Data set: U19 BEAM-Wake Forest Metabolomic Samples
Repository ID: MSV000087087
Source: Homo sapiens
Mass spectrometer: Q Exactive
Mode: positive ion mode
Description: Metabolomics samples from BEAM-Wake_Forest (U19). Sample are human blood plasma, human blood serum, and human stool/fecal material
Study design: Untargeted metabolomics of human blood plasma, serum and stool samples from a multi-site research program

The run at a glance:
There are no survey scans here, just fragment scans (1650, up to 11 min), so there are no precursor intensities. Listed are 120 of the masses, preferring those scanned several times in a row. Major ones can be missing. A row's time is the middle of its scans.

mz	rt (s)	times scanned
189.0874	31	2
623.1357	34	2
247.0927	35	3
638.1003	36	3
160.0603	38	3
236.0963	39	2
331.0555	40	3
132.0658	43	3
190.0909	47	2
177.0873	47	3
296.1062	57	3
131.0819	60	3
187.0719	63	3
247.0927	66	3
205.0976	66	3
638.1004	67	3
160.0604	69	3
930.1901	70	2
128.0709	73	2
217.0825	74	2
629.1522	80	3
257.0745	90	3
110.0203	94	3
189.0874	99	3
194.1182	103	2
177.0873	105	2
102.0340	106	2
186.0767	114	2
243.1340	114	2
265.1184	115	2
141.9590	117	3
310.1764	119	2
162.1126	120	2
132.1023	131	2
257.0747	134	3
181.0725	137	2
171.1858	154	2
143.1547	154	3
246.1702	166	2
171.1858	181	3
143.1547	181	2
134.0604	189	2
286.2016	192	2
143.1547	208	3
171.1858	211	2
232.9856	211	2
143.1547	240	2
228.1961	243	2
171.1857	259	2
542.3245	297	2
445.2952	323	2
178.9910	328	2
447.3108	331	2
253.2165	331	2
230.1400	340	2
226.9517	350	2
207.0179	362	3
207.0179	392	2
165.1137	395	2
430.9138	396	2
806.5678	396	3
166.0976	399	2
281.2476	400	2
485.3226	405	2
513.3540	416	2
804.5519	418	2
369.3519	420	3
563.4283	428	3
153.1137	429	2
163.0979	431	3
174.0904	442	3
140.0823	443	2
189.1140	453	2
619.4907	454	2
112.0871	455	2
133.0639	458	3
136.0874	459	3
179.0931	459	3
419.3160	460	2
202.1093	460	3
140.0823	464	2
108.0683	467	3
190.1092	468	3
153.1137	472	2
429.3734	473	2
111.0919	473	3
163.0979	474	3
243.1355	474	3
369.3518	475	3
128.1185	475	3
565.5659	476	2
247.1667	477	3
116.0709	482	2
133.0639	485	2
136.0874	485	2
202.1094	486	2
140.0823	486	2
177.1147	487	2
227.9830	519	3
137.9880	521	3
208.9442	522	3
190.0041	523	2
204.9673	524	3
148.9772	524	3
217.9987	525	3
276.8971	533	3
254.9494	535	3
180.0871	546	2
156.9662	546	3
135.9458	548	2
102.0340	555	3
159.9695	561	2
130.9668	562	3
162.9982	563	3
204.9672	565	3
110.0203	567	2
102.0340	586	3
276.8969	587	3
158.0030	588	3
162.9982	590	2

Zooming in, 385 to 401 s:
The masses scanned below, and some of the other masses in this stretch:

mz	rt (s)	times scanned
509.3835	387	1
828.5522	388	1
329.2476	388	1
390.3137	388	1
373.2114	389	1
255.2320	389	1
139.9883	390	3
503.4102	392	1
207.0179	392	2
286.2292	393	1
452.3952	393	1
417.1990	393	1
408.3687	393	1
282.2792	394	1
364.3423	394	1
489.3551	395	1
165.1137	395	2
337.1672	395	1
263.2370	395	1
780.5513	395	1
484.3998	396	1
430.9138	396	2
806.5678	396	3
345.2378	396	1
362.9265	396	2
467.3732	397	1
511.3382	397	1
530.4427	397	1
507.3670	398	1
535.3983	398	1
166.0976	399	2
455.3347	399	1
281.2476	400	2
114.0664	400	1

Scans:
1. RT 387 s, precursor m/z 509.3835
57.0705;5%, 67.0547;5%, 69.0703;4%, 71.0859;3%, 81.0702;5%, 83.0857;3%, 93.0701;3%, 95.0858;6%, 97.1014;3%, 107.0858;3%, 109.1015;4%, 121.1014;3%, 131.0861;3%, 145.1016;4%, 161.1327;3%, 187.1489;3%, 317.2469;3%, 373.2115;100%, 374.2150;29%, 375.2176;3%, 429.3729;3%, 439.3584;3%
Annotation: By mass alone: 95.0858 C7H11+, 81.0702 C6H9+.

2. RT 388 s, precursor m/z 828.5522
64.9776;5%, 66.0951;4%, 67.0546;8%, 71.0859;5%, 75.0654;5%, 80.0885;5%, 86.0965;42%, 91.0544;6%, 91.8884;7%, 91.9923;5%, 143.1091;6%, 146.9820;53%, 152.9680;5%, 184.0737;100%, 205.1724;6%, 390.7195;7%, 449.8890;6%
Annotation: Ion formula probably C46H80NNaO8P+. Likely class: Glycerophospholipids.
Annotated peaks: 146.9820: C2H5NaO4P+; 91.0544: C7H7+; 86.0965: C5H12N+; 71.0859: C5H11+; 67.0546: C5H7+

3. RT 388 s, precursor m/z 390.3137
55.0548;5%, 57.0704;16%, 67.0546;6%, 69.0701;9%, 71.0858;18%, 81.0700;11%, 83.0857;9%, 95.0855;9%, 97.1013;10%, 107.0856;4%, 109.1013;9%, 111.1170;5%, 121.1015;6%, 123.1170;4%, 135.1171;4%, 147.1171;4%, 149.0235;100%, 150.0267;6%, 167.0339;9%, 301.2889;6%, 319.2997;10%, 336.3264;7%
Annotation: Formula candidates: C21H45NO3P+ 0.39. By mass alone: 121.1015 C9H13+, 109.1013 C8H13+, 97.1013 C7H13+, 95.0855 C7H11+, 83.0857 C6H11+, 81.0700 C6H9+, 71.0858 C5H11+, 69.0701 C5H9+, 67.0546 C5H7+, 57.0704 C4H9+.

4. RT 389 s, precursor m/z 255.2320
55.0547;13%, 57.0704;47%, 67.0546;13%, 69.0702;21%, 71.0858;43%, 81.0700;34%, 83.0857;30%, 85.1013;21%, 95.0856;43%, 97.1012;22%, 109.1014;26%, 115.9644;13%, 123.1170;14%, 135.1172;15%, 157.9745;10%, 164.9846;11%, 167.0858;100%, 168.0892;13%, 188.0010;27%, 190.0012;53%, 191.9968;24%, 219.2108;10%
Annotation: Composition C16H31O2+; not identified further.
Annotated peaks: 219.2108: C16H27+; 135.1172: C10H15+; 123.1170: C9H15+; 109.1014: C8H13+; 97.1012: C7H13+; 95.0856: C7H11+; 85.1013: C6H13+; 83.0857: C6H11+; 81.0700: C6H9+; 71.0858: C5H11+; 69.0702: C5H9+; 67.0546: C5H7+; 57.0704: C4H9+; 55.0547: C4H7+

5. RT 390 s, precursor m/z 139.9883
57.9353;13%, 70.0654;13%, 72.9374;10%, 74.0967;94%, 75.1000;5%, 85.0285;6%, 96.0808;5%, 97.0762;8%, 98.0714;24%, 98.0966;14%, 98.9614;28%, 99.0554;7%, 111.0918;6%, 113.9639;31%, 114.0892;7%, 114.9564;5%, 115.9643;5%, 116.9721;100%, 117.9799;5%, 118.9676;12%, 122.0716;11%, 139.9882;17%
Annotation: Reads as inorganic or metal-containing ion. This scan alone may not settle the call.

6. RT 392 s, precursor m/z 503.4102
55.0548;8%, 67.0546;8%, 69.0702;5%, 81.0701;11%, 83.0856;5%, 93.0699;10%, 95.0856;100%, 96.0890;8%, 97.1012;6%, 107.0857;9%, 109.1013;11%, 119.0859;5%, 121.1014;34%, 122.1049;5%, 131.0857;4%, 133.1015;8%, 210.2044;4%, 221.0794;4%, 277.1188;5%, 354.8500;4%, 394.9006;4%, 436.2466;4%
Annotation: Formula candidates: C32H55O4+ 0.84. If right, neutral C32H54O4, [M+H]+. Under C32H55O4+: peaks explained: 133.1015 C10H13+, 121.1014 C9H13+, 119.0859 C9H11+, 109.1013 C8H13+, 107.0857 C8H11+, 97.1012 C7H13+, 95.0856 C7H11+, 93.0699 C7H9+, 83.0856 C6H11+, 81.0701 C6H9+, 69.0702 C5H9+, 67.0546 C5H7+, 55.0548 C4H7+.

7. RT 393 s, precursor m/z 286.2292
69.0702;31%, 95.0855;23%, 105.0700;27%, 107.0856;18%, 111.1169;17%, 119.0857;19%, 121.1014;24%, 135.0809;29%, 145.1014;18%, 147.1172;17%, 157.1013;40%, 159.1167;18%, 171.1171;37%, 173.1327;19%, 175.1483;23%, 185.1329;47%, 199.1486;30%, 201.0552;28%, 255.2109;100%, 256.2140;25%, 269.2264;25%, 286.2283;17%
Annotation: By mass alone: 173.1327 C13H17+, 171.1171 C13H15+, 159.1167 C12H15+, 157.1013 C12H13+, 147.1172 C11H15+, 145.1014 C11H13+, 121.1014 C9H13+, 119.0857 C9H11+, 111.1169 C8H15+, 107.0856 C8H11+, 105.0700 C8H9+, 95.0855 C7H11+, 69.0702 C5H9+.

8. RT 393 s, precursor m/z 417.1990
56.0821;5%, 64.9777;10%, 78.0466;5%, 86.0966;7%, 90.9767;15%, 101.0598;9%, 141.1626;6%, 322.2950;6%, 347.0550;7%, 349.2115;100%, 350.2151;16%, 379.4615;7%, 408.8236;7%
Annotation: By mass alone: 101.0598 C5H9O2+, 86.0966 C5H12N+.

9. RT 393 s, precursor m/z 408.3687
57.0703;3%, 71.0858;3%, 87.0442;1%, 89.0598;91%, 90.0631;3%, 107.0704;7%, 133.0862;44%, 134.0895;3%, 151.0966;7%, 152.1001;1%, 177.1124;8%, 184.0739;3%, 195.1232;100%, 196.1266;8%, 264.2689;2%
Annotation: [M+NH4]+ of C22H46O5; a weak lead is 2-[2-[2-(2-tetradecoxyethoxy)ethoxy]ethoxy]ethanol, CCCCCCCCCCCCCCOCCOCCOCCOCCO or something close to it. Likely class: Organooxygen compounds.
Annotated peaks: 195.1232: C8H19O5+; 151.0966: C6H15O4+; 107.0704: C4H11O3+

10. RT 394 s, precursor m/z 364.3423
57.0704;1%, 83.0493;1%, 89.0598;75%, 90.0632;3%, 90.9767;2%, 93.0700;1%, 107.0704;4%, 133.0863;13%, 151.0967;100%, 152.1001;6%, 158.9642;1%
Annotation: [M+NH4]+ of C20H42O4; a weak lead is 2-[2-(2-tetradecoxyethoxy)ethoxy]ethanol, CCCCCCCCCCCCCCOCCOCCOCCO or something close to it. Likely class: Organooxygen compounds.
Annotated peaks: 151.0967: C6H15O4+

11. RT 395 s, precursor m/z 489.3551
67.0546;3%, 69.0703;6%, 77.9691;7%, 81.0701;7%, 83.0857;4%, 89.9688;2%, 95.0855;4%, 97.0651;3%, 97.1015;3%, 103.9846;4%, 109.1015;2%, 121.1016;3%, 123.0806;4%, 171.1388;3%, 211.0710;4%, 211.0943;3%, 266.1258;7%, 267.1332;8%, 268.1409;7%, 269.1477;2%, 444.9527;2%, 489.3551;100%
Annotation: Ion formula probably C28H50NaO5+. This ion alone may not settle the call.
Annotated peaks: 489.3551: precursor; 211.0943: C9H16NaO4+; 171.1388: C10H19O2+; 123.0806: C8H11O+; 121.1016: C9H13+; 109.1015: C8H13+; 97.1015: C7H13+; 97.0651: C6H9O+; 95.0855: C7H11+; 83.0857: C6H11+; 81.0701: C6H9+; 69.0703: C5H9+; 67.0546: C5H7+

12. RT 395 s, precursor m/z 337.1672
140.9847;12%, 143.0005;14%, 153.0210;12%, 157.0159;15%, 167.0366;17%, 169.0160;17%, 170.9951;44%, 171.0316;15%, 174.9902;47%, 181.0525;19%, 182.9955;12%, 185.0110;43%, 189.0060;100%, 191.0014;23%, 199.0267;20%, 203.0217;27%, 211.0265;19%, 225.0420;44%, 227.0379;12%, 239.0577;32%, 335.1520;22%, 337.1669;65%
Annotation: Reads as metal adduct ion.

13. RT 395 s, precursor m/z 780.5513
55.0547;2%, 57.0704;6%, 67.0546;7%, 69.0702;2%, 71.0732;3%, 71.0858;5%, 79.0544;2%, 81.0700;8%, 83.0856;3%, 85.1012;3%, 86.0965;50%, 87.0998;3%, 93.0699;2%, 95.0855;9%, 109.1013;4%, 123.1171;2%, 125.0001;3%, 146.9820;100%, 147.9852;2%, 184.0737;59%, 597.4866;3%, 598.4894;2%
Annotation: Ion formula probably C44H79NO8P+. Likely class: Glycerophospholipids.
Annotated peaks: 184.0737: C5H15NO4P+; 109.1013: C8H13+; 95.0855: C7H11+; 86.0965: C5H12N+; 81.0700: C6H9+; 71.0858: C5H11+; 67.0546: C5H7+; 57.0704: C4H9+

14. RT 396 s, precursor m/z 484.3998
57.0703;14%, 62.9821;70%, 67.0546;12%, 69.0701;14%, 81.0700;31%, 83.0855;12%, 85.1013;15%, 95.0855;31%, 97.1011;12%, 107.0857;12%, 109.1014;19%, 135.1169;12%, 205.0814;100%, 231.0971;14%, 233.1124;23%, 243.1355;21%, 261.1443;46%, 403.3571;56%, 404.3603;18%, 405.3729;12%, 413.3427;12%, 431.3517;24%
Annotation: C28H54NO5+; most likely C28H50O5 as [M+NH4]+. No structure assigned. This scan alone may not settle the call.
Annotated peaks: 431.3517: C28H47O3+; 413.3427: C28H45O2+; 405.3729: C27H49O2+; 403.3571: C27H47O2+; 135.1169: C10H15+; 109.1014: C8H13+; 107.0857: C8H11+; 97.1011: C7H13+; 95.0855: C7H11+; 85.1013: C6H13+; 83.0855: C6H11+; 81.0700: C6H9+; 69.0701: C5H9+; 67.0546: C5H7+; 57.0703: C4H9+

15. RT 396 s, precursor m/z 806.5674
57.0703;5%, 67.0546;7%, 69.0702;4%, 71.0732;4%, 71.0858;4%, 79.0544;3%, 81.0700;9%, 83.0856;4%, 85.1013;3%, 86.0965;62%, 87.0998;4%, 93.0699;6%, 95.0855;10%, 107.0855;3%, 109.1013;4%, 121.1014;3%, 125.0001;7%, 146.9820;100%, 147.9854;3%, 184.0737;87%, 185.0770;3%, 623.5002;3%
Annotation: Ion formula probably C46H81NO8P+. Likely class: Glycerophospholipids.
Annotated peaks: 184.0737: C5H15NO4P+; 125.0001: C2H6O4P+; 109.1013: C8H13+; 95.0855: C7H11+; 93.0699: C7H9+; 86.0965: C5H12N+; 83.0856: C6H11+; 81.0700: C6H9+; 69.0702: C5H9+; 67.0546: C5H7+; 57.0703: C4H9+

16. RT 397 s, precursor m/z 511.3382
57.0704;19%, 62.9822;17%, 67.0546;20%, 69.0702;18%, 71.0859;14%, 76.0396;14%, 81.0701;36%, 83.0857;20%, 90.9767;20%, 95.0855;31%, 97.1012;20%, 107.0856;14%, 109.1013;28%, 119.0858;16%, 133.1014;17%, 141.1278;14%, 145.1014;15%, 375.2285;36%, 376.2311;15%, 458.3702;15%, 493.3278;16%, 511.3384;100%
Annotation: Appears at about the same time as scan 14, and the two masses fit one molecule, C28H50O5, as [M+NH4]+ there and [M+2Na-H]+ here. Without that clue: Formula candidates: C27H47N2O7+ 0.67. If right, neutral C27H46N2O7, [M+H]+. Under C27H47N2O7+: assigned ions: 493.3278 C27H45N2O6+, 145.1014 C11H13+, 141.1278 C9H17O+, 133.1014 C10H13+, 119.0858 C9H11+, 109.1013 C8H13+, 107.0856 C8H11+, 97.1012 C7H13+, 95.0855 C7H11+, 83.0857 C6H11+, 81.0701 C6H9+, 76.0396 C2H6NO2+, 71.0859 C5H11+, 69.0702 C5H9+, 67.0546 C5H7+, 57.0704 C4H9+. Precursor loses H2O to 493.3278.

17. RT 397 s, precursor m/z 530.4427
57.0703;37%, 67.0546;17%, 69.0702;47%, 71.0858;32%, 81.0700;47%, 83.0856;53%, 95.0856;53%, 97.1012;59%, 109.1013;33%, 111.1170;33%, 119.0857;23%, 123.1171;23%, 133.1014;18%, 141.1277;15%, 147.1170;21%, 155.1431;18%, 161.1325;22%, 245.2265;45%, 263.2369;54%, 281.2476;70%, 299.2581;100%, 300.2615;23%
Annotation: C30H60NO6+; most likely C30H56O6 as [M+NH4]+. No structure assigned. This scan alone may not settle the call.
Annotated peaks: 299.2581: C18H35O3+; 281.2476: C18H33O2+; 263.2369: C18H31O+; 245.2265: C18H29+; 161.1325: C12H17+; 155.1431: C10H19O+; 147.1170: C11H15+; 141.1277: C9H17O+; 133.1014: C10H13+; 123.1171: C9H15+; 119.0857: C9H11+; 111.1170: C8H15+; 109.1013: C8H13+; 97.1012: C7H13+; 95.0856: C7H11+; 83.0856: C6H11+; 81.0700: C6H9+; 71.0858: C5H11+; 69.0702: C5H9+; 67.0546: C5H7+; 57.0703: C4H9+

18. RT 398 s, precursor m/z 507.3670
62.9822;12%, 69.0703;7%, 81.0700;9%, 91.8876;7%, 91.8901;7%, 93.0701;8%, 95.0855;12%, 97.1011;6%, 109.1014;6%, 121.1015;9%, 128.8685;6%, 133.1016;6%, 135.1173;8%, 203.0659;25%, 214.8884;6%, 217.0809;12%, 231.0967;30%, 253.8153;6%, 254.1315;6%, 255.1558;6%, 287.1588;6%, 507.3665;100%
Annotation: By mass alone: 135.1173 C10H15+, 133.1016 C10H13+, 121.1015 C9H13+, 109.1014 C8H13+, 97.1011 C7H13+, 95.0855 C7H11+, 93.0701 C7H9+, 81.0700 C6H9+, 69.0703 C5H9+.

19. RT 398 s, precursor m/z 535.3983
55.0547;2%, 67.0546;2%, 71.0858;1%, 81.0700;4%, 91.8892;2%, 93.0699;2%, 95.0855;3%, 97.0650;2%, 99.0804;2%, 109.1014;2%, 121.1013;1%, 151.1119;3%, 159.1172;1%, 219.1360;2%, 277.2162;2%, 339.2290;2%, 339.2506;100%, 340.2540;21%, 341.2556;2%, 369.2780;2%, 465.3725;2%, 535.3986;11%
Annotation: Comes out with scan 17, and the two masses fit one molecule, C30H56O6, as [M+NH4]+ there and [M+Na]+ here. So this ion is probably C30H56NaO6+.
Annotated peaks: 535.3986: precursor; 339.2506: C18H36NaO4+; 81.0700: C6H9+

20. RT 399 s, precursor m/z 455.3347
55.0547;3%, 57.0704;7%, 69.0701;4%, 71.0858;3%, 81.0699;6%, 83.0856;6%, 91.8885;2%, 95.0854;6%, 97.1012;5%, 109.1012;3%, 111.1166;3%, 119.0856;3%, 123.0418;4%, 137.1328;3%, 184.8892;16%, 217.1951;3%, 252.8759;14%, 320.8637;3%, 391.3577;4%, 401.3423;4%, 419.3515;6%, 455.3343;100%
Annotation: Ion formula probably C24H48NaO6+. This scan alone may not settle the call.
Annotated peaks: 455.3343: precursor; 217.1951: C16H25+; 137.1328: C10H17+; 123.0418: C5H8NaO2+; 119.0856: C9H11+; 111.1166: C8H15+; 109.1012: C8H13+; 97.1012: C7H13+; 95.0854: C7H11+; 83.0856: C6H11+; 81.0699: C6H9+; 71.0858: C5H11+; 69.0701: C5H9+; 57.0704: C4H9+; 55.0547: C4H7+

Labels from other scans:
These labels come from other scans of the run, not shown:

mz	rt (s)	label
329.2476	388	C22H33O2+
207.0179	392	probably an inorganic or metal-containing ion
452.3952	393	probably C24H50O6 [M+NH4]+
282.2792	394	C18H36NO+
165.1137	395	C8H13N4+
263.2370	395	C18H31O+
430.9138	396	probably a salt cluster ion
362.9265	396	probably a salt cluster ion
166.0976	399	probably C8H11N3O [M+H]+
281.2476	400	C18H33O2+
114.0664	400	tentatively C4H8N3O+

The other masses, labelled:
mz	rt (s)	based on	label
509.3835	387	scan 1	no label
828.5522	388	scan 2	tentatively C46H80NNaO8P+
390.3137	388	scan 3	no label
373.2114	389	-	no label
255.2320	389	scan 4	C16H31O2+
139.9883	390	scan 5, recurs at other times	probably an inorganic or metal-containing ion (perhaps background, or a peak's tail)
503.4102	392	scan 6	no label
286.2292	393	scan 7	no label
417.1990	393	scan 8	no label
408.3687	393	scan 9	tentatively 2-[2-[2-(2-tetradecoxyethoxy)ethoxy]ethoxy]ethanol or an isomer, C22H46O5 [M+NH4]+, usually a lab contaminant
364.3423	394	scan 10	tentatively 2-[2-(2-tetradecoxyethoxy)ethoxy]ethanol or an isomer, C20H42O4 [M+NH4]+, usually a lab contaminant
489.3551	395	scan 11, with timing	probably [M+Na]+ of the molecule that gives 484.3998 (C28H50O5)
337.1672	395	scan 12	probably a metal adduct ion
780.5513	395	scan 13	tentatively C44H79NO8P+
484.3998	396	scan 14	probably C28H50O5 [M+NH4]+
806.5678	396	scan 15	tentatively C46H81NO8P+
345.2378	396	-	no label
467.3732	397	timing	probably [M+H]+ of the molecule that gives 484.3998 (C28H50O5)
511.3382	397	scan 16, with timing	probably [M+2Na-H]+ of the molecule that gives 484.3998 (C28H50O5)
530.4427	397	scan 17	probably C30H56O6 [M+NH4]+
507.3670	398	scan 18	no label
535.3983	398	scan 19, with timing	probably [M+Na]+ of the molecule that gives 530.4427 (C30H56O6)
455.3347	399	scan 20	tentatively C24H48NaO6+

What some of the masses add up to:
- At 396 s, 4 masses probably come from one molecule, C28H50O5: 484.3998 [M+NH4]+, 467.3732 [M+H]+, 489.3551 [M+Na]+ and 511.3382 [M+2Na-H]+.
- At 397 s, 2 masses probably come from one molecule, C30H56O6: 530.4427 [M+NH4]+ and 535.3983 [M+Na]+.